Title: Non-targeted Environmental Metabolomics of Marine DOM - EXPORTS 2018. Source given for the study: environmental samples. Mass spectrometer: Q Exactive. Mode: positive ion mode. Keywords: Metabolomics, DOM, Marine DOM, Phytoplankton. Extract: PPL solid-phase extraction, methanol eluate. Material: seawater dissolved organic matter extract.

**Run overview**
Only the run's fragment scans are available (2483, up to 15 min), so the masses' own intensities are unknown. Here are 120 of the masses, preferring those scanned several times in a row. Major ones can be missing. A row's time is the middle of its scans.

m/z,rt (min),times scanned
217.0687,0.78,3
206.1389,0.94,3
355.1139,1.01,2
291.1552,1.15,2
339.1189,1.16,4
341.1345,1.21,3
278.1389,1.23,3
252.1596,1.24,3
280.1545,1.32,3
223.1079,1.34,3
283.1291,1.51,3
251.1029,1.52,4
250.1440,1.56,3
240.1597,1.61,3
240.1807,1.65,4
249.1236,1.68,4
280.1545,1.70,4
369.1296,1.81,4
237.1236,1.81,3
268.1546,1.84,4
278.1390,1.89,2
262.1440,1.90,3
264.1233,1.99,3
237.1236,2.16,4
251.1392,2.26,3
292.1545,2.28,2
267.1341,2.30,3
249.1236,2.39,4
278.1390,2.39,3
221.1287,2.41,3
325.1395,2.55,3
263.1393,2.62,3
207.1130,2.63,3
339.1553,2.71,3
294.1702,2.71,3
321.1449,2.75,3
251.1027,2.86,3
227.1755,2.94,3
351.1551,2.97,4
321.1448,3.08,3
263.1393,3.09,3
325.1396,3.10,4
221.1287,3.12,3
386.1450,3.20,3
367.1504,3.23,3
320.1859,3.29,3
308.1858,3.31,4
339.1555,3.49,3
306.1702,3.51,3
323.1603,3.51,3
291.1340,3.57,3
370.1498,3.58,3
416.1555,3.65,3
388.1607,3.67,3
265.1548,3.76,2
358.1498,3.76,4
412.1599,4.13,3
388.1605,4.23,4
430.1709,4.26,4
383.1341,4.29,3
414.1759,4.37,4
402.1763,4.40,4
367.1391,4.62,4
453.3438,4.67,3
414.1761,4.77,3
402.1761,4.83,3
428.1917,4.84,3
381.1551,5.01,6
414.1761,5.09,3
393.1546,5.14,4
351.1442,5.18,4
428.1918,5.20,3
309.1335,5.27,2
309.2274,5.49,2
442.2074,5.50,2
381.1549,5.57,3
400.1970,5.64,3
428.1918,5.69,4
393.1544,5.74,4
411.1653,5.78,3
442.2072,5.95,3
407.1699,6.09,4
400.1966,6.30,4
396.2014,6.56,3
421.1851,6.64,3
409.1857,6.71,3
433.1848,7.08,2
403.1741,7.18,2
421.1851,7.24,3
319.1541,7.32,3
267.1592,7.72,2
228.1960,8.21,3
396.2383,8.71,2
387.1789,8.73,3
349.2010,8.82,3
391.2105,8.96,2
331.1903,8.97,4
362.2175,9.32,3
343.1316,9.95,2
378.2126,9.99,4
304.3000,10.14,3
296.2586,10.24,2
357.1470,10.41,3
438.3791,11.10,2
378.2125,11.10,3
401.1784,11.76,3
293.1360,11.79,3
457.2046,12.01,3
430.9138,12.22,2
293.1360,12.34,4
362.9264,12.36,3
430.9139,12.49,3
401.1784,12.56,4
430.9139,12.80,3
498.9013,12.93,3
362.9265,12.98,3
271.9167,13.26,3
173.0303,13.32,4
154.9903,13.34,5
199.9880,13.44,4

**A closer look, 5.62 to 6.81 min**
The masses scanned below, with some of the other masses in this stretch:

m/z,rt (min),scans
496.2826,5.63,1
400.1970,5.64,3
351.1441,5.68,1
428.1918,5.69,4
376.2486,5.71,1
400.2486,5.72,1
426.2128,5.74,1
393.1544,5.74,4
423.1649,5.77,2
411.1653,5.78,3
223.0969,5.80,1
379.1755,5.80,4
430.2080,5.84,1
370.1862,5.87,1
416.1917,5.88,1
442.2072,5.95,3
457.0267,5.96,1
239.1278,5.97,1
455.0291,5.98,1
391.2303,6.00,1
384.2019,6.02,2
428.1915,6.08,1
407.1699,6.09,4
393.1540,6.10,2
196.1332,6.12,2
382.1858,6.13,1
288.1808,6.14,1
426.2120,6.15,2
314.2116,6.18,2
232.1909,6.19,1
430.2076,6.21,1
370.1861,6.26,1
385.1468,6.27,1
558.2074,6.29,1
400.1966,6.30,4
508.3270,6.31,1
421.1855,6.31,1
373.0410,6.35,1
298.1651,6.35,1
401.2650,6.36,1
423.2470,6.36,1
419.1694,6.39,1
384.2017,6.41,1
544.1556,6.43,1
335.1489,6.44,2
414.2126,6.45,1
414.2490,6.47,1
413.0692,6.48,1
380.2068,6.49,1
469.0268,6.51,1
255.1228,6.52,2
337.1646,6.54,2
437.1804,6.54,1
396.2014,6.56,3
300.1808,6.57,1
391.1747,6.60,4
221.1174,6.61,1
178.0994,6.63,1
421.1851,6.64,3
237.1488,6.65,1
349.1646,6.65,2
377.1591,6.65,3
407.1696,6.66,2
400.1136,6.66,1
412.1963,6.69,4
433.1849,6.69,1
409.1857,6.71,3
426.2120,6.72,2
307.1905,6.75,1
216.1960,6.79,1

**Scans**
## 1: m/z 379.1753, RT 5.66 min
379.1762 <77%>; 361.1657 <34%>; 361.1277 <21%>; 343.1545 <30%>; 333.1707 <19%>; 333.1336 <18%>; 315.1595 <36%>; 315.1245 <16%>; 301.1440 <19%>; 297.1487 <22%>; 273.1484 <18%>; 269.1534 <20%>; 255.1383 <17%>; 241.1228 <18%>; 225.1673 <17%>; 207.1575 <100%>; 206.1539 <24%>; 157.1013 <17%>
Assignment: C20H27O7+; most likely C20H26O7 as [M+H]+. No structure assigned.
Peak formulas, by exact mass: m/z 379.1762 C20H27O7+ precursor; m/z 361.1657 C20H25O6+; m/z 343.1545 C20H23O5+; m/z 333.1707 C19H25O5+; m/z 333.1336 C18H21O6+; m/z 315.1595 C19H23O4+; m/z 301.1440 C18H21O4+; m/z 297.1487 C19H21O3+; m/z 273.1484 C17H21O3+; m/z 269.1534 C18H21O2+; m/z 255.1383 C17H19O2+; m/z 241.1228 C16H17O2+; m/z 157.1013 C12H13+

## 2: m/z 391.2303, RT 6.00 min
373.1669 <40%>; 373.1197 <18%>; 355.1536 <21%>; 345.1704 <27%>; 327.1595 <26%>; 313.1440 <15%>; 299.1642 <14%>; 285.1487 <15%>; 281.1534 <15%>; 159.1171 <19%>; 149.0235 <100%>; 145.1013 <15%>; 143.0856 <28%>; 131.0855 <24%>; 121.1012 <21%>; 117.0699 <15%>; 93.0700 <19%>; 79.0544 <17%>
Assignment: Fragments with one fitting formula: 159.1171 C12H15+, 145.1013 C11H13+, 143.0856 C11H11+, 131.0855 C10H11+, 121.1012 C9H13+, 117.0699 C9H9+, 93.0700 C7H9+, 79.0544 C6H7+.

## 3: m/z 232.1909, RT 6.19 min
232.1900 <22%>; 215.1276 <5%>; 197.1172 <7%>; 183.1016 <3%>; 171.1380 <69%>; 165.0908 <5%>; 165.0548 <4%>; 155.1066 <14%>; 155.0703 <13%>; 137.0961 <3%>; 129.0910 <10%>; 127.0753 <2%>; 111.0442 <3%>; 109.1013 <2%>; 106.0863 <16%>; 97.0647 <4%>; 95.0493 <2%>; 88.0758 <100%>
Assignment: C12H26NO3+; most likely C12H25NO3 as [M+H]+. No structure assigned. Likely class: Fatty Acyls.
Peak formulas, by exact mass: m/z 232.1900 C12H26NO3+ precursor; m/z 171.1380 C10H19O2+; m/z 155.1066 C9H15O2+; m/z 129.0910 C7H13O2+; m/z 106.0863 C4H12NO2+; m/z 97.0647 C6H9O+; m/z 88.0758 C4H10NO+
Structure candidates for C12H25NO3 [M+H]+, most likely first: N,N-bis(2-hydroxyethyl)octanamide, CCCCCCCC(=O)N(CCO)CCO: 0.42; none of these: 0.58

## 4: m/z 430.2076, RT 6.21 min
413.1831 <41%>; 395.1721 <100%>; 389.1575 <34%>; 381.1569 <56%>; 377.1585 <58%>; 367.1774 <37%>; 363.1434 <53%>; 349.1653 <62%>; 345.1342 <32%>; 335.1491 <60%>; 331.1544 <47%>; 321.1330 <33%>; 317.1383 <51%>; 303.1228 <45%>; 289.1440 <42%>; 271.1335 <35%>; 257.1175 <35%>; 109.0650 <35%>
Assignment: Ion formula C20H32NO9+; adduct and structure open.
Peak formulas, by exact mass: m/z 377.1585 C20H25O7+; m/z 363.1434 C19H23O7+; m/z 349.1653 C19H25O6+; m/z 345.1342 C19H21O6+; m/z 335.1491 C18H23O6+; m/z 331.1544 C19H23O5+; m/z 321.1330 C17H21O6+; m/z 317.1383 C18H21O5+; m/z 303.1228 C17H19O5+; m/z 289.1440 C17H21O4+; m/z 271.1335 C17H19O3+; m/z 109.0650 C7H9O+

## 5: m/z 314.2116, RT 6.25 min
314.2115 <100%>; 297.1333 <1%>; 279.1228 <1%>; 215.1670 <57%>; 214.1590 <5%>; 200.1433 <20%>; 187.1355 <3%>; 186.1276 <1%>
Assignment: Ion formula C20H28NO2+; adduct and structure open. A better scan would help confirm this.
Peak formulas, by exact mass: m/z 314.2115 C20H28NO2+ precursor; m/z 215.1670 C15H21N+•; m/z 214.1590 C15H20N+; m/z 200.1433 C14H18N+

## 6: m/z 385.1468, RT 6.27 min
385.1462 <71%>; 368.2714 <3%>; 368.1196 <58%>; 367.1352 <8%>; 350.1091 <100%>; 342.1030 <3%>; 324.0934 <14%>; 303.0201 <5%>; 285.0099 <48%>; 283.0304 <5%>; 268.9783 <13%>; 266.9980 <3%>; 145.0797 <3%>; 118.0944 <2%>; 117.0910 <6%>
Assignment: Ion formula C16H26NaO9+; adduct and structure open. A better scan would help confirm this.

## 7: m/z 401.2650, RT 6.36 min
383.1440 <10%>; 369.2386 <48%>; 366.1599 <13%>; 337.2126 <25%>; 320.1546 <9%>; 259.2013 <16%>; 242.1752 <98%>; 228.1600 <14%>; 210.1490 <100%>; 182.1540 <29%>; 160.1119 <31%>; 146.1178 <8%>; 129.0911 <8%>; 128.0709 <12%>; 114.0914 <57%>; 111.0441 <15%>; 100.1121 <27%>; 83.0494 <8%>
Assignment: Formula candidates: C20H37N2O6+, score 0.63. If right, neutral C20H36N2O6, [M+H]+. If C20H37N2O6+: assigned product ions: 369.2386 C19H33N2O5+, 337.2126 C18H29N2O4+, 259.2013 C13H27N2O3+, 242.1752 C13H24NO3+, 228.1600 C12H22NO3+, 210.1490 C12H20NO2+, 182.1540 C11H20NO+, 160.1119 C11H14N+, 146.1178 C7H16NO2+, 129.0911 C7H13O2+, 128.0709 C6H10NO2+, 114.0914 C6H12NO+, 111.0441 C6H7O2+, 100.1121 C6H14N+, 83.0494 C5H7O+. Mass differences fit CH4O to 369.2386.

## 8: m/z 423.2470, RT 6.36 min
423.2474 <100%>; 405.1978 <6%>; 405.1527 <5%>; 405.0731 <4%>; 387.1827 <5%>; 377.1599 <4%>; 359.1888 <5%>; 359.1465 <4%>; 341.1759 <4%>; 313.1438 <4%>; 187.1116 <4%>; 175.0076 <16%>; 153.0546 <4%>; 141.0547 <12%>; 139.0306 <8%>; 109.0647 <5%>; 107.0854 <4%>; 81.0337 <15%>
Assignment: C20H36N2NaO6+; most likely C20H36N2O6 as [M+Na]+. No structure assigned. Likely class: Fatty Acyls. Another ion of the same compound would help confirm this.
Peak formulas, by exact mass: m/z 423.2474 C20H36N2NaO6+ precursor; m/z 187.1116 C13H15O+; m/z 153.0546 C8H9O3+; m/z 141.0547 C7H9O3+; m/z 109.0647 C7H9O+; m/z 107.0854 C8H11+; m/z 81.0337 C5H5O+

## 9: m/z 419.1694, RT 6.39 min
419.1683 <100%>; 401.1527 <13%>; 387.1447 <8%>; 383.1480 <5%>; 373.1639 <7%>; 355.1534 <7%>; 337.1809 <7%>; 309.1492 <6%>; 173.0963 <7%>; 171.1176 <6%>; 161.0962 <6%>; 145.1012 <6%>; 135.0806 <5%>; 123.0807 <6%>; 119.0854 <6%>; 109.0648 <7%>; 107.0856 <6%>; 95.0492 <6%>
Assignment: Best ion formula, uncertain: C22H27O8+. A better scan would help confirm this.
Peak formulas, by exact mass: m/z 419.1683 C22H27O8+ precursor; m/z 387.1447 C21H23O7+; m/z 383.1480 C22H23O6+; m/z 373.1639 C21H25O6+; m/z 355.1534 C21H23O5+; m/z 309.1492 C20H21O3+; m/z 173.0963 C12H13O+; m/z 171.1176 C13H15+; m/z 161.0962 C11H13O+; m/z 145.1012 C11H13+; m/z 135.0806 C9H11O+; m/z 119.0854 C9H11+; m/z 109.0648 C7H9O+; m/z 107.0856 C8H11+; m/z 95.0492 C6H7O+

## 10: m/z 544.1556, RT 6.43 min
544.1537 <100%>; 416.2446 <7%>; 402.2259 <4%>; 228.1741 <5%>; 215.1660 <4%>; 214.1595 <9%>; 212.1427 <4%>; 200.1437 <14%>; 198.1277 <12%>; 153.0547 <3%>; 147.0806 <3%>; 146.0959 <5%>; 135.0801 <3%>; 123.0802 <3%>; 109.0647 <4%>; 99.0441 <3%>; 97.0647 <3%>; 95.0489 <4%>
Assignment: Fragments with one fitting formula: 153.0547 C8H9O3+, 135.0801 C9H11O+, 109.0647 C7H9O+, 99.0441 C5H7O2+, 97.0647 C6H9O+, 95.0489 C6H7O+.

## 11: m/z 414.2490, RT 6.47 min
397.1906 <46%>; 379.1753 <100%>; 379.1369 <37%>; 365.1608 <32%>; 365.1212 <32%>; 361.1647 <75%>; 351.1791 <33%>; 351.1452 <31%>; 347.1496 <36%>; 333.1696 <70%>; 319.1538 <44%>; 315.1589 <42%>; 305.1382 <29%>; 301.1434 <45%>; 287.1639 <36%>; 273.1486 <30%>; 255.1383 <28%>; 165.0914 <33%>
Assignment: Fragments with one fitting formula: 165.0914 C10H13O2+.

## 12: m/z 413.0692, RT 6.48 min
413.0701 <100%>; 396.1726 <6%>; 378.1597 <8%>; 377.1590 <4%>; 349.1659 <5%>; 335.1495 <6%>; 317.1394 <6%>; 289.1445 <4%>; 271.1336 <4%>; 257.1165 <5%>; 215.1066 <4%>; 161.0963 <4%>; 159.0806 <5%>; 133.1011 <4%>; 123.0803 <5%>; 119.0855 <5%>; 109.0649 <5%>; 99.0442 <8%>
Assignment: C15H18NaO12+; most likely C15H18O12 as [M+Na]+. No structure assigned. Another ion of the same compound would help confirm this.
Peak formulas, by exact mass: m/z 413.0701 C15H18NaO12+ precursor; m/z 161.0963 C11H13O+; m/z 159.0806 C11H11O+; m/z 133.1011 C10H13+; m/z 119.0855 C9H11+; m/z 109.0649 C7H9O+; m/z 99.0442 C5H7O2+

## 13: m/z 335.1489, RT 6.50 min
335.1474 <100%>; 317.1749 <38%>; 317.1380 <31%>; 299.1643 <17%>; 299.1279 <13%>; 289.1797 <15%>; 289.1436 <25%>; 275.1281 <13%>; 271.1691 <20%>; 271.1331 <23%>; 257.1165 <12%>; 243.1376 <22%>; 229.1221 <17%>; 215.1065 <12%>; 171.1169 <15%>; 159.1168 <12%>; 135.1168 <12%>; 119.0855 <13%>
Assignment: C18H23O6+; most likely C18H22O6 as [M+H]+. No structure assigned.
Peak formulas, by exact mass: m/z 335.1474 C18H23O6+ precursor; m/z 317.1380 C18H21O5+; m/z 299.1279 C18H19O4+; m/z 289.1436 C17H21O4+; m/z 275.1281 C16H19O4+; m/z 271.1331 C17H19O3+; m/z 257.1165 C16H17O3+; m/z 243.1376 C16H19O2+; m/z 229.1221 C15H17O2+; m/z 215.1065 C14H15O2+; m/z 171.1169 C13H15+; m/z 159.1168 C12H15+; m/z 135.1168 C10H15+; m/z 119.0855 C9H11+

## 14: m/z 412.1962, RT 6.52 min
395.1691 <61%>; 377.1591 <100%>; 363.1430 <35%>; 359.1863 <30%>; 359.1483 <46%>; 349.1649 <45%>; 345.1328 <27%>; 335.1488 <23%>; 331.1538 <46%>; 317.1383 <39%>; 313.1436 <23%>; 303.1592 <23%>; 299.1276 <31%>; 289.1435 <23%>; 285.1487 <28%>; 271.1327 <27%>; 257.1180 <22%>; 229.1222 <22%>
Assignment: C20H30NO8+; most likely C20H26O8 as [M+NH4]+. No structure assigned.
Peak formulas, by exact mass: m/z 395.1691 C20H27O8+; m/z 377.1591 C20H25O7+; m/z 363.1430 C19H23O7+; m/z 359.1483 C20H23O6+; m/z 349.1649 C19H25O6+; m/z 345.1328 C19H21O6+; m/z 335.1488 C18H23O6+; m/z 331.1538 C19H23O5+; m/z 317.1383 C18H21O5+; m/z 313.1436 C19H21O4+; m/z 303.1592 C18H23O4+; m/z 299.1276 C18H19O4+; m/z 289.1435 C17H21O4+; m/z 285.1487 C18H21O3+; m/z 271.1327 C17H19O3+; m/z 229.1222 C15H17O2+

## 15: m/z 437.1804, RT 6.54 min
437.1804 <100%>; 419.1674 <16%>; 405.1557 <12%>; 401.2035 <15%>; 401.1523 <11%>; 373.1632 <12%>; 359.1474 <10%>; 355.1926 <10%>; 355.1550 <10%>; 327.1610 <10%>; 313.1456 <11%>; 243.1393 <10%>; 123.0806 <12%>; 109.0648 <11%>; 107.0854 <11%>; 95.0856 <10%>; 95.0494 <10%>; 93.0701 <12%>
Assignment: Best ion formula, uncertain: C22H29O9+.
Peak formulas, by exact mass: m/z 437.1804 C22H29O9+ precursor; m/z 405.1557 C21H25O8+; m/z 355.1550 C21H23O5+; m/z 109.0648 C7H9O+; m/z 107.0854 C8H11+; m/z 95.0856 C7H11+; m/z 95.0494 C6H7O+; m/z 93.0701 C7H9+

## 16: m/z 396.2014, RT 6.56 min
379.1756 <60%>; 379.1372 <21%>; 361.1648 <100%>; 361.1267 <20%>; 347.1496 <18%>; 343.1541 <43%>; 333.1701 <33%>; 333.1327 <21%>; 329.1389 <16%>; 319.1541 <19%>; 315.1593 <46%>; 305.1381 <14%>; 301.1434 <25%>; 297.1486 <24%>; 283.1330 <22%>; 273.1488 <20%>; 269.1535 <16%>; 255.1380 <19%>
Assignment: C20H30NO7+; most likely C20H26O7 as [M+NH4]+. No structure assigned.
Peak formulas, by exact mass: m/z 379.1756 C20H27O7+; m/z 361.1648 C20H25O6+; m/z 347.1496 C19H23O6+; m/z 343.1541 C20H23O5+; m/z 333.1701 C19H25O5+; m/z 333.1327 C18H21O6+; m/z 329.1389 C19H21O5+; m/z 319.1541 C18H23O5+; m/z 315.1593 C19H23O4+; m/z 305.1381 C17H21O5+; m/z 301.1434 C18H21O4+; m/z 297.1486 C19H21O3+; m/z 283.1330 C18H19O3+; m/z 273.1488 C17H21O3+; m/z 269.1535 C18H21O2+; m/z 255.1380 C17H19O2+

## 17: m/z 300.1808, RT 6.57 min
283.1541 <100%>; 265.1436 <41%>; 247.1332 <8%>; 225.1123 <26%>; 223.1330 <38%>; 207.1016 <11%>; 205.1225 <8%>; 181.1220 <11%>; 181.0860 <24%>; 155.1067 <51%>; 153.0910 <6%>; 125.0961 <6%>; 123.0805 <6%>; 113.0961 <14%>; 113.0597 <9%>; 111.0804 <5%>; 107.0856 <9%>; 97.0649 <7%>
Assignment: C15H26NO5+; most likely C15H22O5 as [M+NH4]+. No structure assigned.
Peak formulas, by exact mass: m/z 283.1541 C15H23O5+; m/z 265.1436 C15H21O4+; m/z 247.1332 C15H19O3+; m/z 225.1123 C12H17O4+; m/z 223.1330 C13H19O3+; m/z 207.1016 C12H15O3+; m/z 205.1225 C13H17O2+; m/z 181.1220 C11H17O2+; m/z 181.0860 C10H13O3+; m/z 155.1067 C9H15O2+; m/z 153.0910 C9H13O2+; m/z 125.0961 C8H13O+; m/z 113.0961 C7H13O+; m/z 113.0597 C6H9O2+; m/z 111.0804 C7H11O+; m/z 107.0856 C8H11+; m/z 97.0649 C6H9O+

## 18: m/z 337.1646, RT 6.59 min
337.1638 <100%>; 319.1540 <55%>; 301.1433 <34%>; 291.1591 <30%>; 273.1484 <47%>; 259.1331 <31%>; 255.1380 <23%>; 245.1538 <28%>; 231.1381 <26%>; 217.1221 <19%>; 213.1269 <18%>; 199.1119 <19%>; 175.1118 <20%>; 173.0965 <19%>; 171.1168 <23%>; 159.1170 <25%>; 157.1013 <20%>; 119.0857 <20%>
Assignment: C18H25O6+; most likely C18H24O6 as [M+H]+. No structure assigned.
Peak formulas, by exact mass: m/z 337.1638 C18H25O6+ precursor; m/z 319.1540 C18H23O5+; m/z 301.1433 C18H21O4+; m/z 291.1591 C17H23O4+; m/z 273.1484 C17H21O3+; m/z 259.1331 C16H19O3+; m/z 255.1380 C17H19O2+; m/z 245.1538 C16H21O2+; m/z 231.1381 C15H19O2+; m/z 217.1221 C14H17O2+; m/z 213.1269 C15H17O+; m/z 199.1119 C14H15O+; m/z 175.1118 C12H15O+; m/z 173.0965 C12H13O+; m/z 171.1168 C13H15+; m/z 159.1170 C12H15+; m/z 157.1013 C12H13+; m/z 119.0857 C9H11+

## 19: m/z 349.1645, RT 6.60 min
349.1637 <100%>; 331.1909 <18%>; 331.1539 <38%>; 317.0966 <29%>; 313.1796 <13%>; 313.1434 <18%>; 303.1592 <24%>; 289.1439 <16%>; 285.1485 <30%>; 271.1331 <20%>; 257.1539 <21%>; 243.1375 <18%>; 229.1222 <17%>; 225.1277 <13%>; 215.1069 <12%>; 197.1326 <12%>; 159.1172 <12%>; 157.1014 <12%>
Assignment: C19H25O6+; most likely C19H24O6 as [M+H]+. No structure assigned.
Peak formulas, by exact mass: m/z 349.1637 C19H25O6+ precursor; m/z 331.1539 C19H23O5+; m/z 313.1434 C19H21O4+; m/z 303.1592 C18H23O4+; m/z 289.1439 C17H21O4+; m/z 285.1485 C18H21O3+; m/z 271.1331 C17H19O3+; m/z 257.1539 C17H21O2+; m/z 243.1375 C16H19O2+; m/z 229.1222 C15H17O2+; m/z 225.1277 C16H17O+; m/z 215.1069 C14H15O2+; m/z 197.1326 C15H17+; m/z 159.1172 C12H15+; m/z 157.1014 C12H13+

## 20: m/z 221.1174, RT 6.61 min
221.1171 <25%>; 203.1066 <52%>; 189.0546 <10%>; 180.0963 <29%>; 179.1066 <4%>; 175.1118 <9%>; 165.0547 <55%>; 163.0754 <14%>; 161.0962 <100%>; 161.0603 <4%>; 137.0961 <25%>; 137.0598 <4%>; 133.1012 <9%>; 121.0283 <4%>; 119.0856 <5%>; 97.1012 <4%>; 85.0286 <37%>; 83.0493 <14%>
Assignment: Ion formula C13H17O3+; adduct and structure open.
Peak formulas, by exact mass: m/z 221.1171 C13H17O3+ precursor; m/z 203.1066 C13H15O2+; m/z 175.1118 C12H15O+; m/z 165.0547 C9H9O3+; m/z 163.0754 C10H11O2+; m/z 161.0962 C11H13O+; m/z 161.0603 C10H9O2+; m/z 137.0961 C9H13O+; m/z 133.1012 C10H13+; m/z 119.0856 C9H11+; m/z 97.1012 C7H13+; m/z 85.0286 C4H5O2+; m/z 83.0493 C5H7O+

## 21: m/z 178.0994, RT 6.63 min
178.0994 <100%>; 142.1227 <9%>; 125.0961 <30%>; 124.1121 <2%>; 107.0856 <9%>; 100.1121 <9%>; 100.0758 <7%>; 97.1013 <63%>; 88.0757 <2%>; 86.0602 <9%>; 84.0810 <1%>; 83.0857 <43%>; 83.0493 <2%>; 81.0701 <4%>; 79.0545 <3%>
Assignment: [M+H]+ of C8H16ClNO; best candidate, uncertain: 8-chlorooctanamide, NC(=O)CCCCCCCCl. Likely class: Fatty Acyls.
Peak formulas, by exact mass: m/z 178.0994 C8H17ClNO+ precursor; m/z 142.1227 C8H16NO+; m/z 100.1121 C6H14N+; m/z 100.0758 C5H10NO+; m/z 97.1013 C7H13+; m/z 86.0602 C4H8NO+; m/z 83.0857 C6H11+; m/z 81.0701 C6H9+; m/z 79.0545 C6H7+
Structure candidates for C8H16ClNO [M+H]+, most likely first: 8-chlorooctanamide, NC(=O)CCCCCCCCl: 0.64; none of these: 0.36

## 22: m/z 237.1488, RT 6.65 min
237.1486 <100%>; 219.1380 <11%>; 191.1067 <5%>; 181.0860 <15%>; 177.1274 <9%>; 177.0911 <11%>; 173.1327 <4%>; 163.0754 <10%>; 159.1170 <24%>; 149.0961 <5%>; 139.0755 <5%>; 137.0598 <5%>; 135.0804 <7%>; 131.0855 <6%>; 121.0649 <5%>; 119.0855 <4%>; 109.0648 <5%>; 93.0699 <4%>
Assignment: C14H21O3+; most likely C14H20O3 as [M+H]+. No structure assigned.
Peak formulas, by exact mass: m/z 237.1486 C14H21O3+ precursor; m/z 219.1380 C14H19O2+; m/z 191.1067 C12H15O2+; m/z 181.0860 C10H13O3+; m/z 177.1274 C12H17O+; m/z 177.0911 C11H13O2+; m/z 173.1327 C13H17+; m/z 163.0754 C10H11O2+; m/z 159.1170 C12H15+; m/z 149.0961 C10H13O+; m/z 139.0755 C8H11O2+; m/z 137.0598 C8H9O2+; m/z 135.0804 C9H11O+; m/z 131.0855 C10H11+; m/z 121.0649 C8H9O+; m/z 119.0855 C9H11+; m/z 109.0648 C7H9O+; m/z 93.0699 C7H9+

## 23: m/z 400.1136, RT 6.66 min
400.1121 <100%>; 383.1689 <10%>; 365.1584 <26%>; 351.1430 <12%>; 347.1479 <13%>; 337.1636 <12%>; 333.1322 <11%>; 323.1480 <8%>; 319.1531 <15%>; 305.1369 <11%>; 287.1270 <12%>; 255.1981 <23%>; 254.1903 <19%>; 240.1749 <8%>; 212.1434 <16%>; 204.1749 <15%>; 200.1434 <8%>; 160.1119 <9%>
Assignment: Fragments with one fitting formula: 160.1119 C11H14N+.

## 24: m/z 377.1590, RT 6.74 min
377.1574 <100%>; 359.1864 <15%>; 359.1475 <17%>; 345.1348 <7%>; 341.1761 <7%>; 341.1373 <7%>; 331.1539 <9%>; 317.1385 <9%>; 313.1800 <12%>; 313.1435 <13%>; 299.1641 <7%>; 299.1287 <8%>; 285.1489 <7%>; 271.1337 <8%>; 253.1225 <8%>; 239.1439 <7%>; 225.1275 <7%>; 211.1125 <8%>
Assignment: Ion formula C20H25O7+; adduct and structure open.
Peak formulas, by exact mass: m/z 377.1574 C20H25O7+ precursor; m/z 331.1539 C19H23O5+; m/z 317.1385 C18H21O5+; m/z 313.1435 C19H21O4+; m/z 299.1641 C19H23O3+; m/z 299.1287 C18H19O4+; m/z 285.1489 C18H21O3+; m/z 271.1337 C17H19O3+; m/z 253.1225 C17H17O2+; m/z 239.1439 C17H19O+; m/z 225.1275 C16H17O+; m/z 211.1125 C15H15O+

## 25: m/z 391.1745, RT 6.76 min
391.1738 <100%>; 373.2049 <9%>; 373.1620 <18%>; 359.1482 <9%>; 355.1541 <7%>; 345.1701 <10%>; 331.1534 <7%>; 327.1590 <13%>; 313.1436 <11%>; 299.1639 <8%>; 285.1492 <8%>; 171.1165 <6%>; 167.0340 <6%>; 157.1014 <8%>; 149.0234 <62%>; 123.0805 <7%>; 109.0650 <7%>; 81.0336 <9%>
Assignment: C21H27O7+; most likely C21H26O7 as [M+H]+. No structure assigned.
Peak formulas, by exact mass: m/z 391.1738 C21H27O7+ precursor; m/z 359.1482 C20H23O6+; m/z 355.1541 C21H23O5+; m/z 345.1701 C20H25O5+; m/z 331.1534 C19H23O5+; m/z 327.1590 C20H23O4+; m/z 313.1436 C19H21O4+; m/z 299.1639 C19H23O3+; m/z 285.1492 C18H21O3+; m/z 171.1165 C13H15+; m/z 167.0340 C8H7O4+; m/z 157.1014 C12H13+; m/z 149.0234 C8H5O3+; m/z 109.0650 C7H9O+; m/z 81.0336 C5H5O+

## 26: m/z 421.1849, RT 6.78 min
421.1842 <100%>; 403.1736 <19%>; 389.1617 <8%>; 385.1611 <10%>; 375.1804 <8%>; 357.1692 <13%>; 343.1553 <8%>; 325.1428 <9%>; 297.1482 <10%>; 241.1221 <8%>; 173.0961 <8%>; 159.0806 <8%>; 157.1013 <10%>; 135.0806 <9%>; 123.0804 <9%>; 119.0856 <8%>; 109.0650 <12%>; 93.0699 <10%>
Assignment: C22H29O8+; most likely C22H28O8 as [M+H]+. No structure assigned. A better scan would help confirm this.
Peak formulas, by exact mass: m/z 421.1842 C22H29O8+ precursor; m/z 375.1804 C21H27O6+; m/z 357.1692 C21H25O5+; m/z 343.1553 C20H23O5+; m/z 325.1428 C20H21O4+; m/z 297.1482 C19H21O3+; m/z 241.1221 C16H17O2+; m/z 173.0961 C12H13O+; m/z 159.0806 C11H11O+; m/z 157.1013 C12H13+; m/z 135.0806 C9H11O+; m/z 119.0856 C9H11+; m/z 109.0650 C7H9O+; m/z 93.0699 C7H9+

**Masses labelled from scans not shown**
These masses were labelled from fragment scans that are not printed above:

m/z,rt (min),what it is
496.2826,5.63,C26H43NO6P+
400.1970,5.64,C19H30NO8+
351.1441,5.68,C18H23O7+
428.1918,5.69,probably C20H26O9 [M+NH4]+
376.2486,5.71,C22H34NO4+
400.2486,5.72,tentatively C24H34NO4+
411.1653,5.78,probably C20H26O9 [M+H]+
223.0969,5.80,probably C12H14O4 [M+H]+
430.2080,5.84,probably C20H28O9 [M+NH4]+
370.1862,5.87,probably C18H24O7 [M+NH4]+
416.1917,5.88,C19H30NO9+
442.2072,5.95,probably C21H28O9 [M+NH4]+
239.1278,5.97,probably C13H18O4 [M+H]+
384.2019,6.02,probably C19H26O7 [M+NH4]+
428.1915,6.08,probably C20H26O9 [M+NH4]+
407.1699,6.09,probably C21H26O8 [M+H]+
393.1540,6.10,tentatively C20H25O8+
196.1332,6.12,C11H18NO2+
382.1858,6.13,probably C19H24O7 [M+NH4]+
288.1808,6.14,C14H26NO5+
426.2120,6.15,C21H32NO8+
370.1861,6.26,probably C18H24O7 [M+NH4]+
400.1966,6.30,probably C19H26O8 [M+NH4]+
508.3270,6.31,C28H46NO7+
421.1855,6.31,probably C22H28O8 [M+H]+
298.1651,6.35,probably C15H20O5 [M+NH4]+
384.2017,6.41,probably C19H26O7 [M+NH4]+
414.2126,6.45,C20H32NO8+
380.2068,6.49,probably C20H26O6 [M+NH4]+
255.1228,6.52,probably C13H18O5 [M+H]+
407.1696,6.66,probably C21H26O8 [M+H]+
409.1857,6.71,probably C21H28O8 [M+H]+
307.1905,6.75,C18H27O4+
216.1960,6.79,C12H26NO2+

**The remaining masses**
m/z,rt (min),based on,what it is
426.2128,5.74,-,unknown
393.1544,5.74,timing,probably [M+H-H2O]+ of the molecule that gives 411.1653 (C20H26O9)
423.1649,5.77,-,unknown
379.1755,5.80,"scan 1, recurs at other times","probably C20H26O7 [M+H]+ (perhaps background, or a peak's tail)"
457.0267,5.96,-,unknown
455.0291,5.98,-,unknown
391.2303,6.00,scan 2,unknown
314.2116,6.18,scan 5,probably C20H28NO2+
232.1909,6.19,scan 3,probably C12H25NO3 [M+H]+
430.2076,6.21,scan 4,C20H32NO9+
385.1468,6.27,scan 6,probably C16H26NaO9+
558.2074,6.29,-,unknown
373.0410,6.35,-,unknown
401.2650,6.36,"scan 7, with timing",probably [M+H]+ of the molecule that gives 423.2470 (C20H36N2O6)
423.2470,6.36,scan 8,probably C20H36N2O6 [M+Na]+
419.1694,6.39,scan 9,tentatively C22H27O8+
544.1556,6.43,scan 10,unknown
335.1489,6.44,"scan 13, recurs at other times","probably C18H22O6 [M+H]+ (perhaps background, or a peak's tail)"
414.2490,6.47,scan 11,unknown
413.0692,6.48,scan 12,probably C15H18O12 [M+Na]+
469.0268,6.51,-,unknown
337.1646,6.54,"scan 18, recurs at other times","probably C18H24O6 [M+H]+ (perhaps background, or a peak's tail)"
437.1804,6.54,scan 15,tentatively C22H29O9+
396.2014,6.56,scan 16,probably C20H26O7 [M+NH4]+
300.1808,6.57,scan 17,probably C15H22O5 [M+NH4]+
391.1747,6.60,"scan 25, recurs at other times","probably C21H26O7 [M+H]+ (perhaps background, or a peak's tail)"
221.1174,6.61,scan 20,C13H17O3+
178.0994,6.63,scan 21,"tentatively 8-chlorooctanamide, C8H16ClNO [M+H]+"
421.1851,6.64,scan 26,probably C22H28O8 [M+H]+
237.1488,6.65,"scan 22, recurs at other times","probably C14H20O3 [M+H]+ (perhaps background, or a peak's tail)"
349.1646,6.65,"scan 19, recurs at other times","probably C19H24O6 [M+H]+ (perhaps background, or a peak's tail)"
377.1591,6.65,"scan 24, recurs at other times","C20H25O7+ (perhaps background, or a peak's tail)"
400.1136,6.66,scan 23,unknown
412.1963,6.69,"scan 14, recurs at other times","probably C20H26O8 [M+NH4]+ (perhaps background, or a peak's tail)"
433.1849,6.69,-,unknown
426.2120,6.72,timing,probably [M+NH4]+ of the molecule that gives 409.1857 (C21H28O8)

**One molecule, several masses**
- At 5.78 min, 2 masses probably come from one molecule, C20H26O9: 411.1653 [M+H]+ and 393.1544 [M+H-H2O]+.
- At 6.36 min, 2 masses probably come from one molecule, C20H36N2O6: 423.2470 [M+Na]+ and 401.2650 [M+H]+.
- At 6.71 min, 2 masses probably come from one molecule, C21H28O8: 409.1857 [M+H]+ and 426.2120 [M+NH4]+.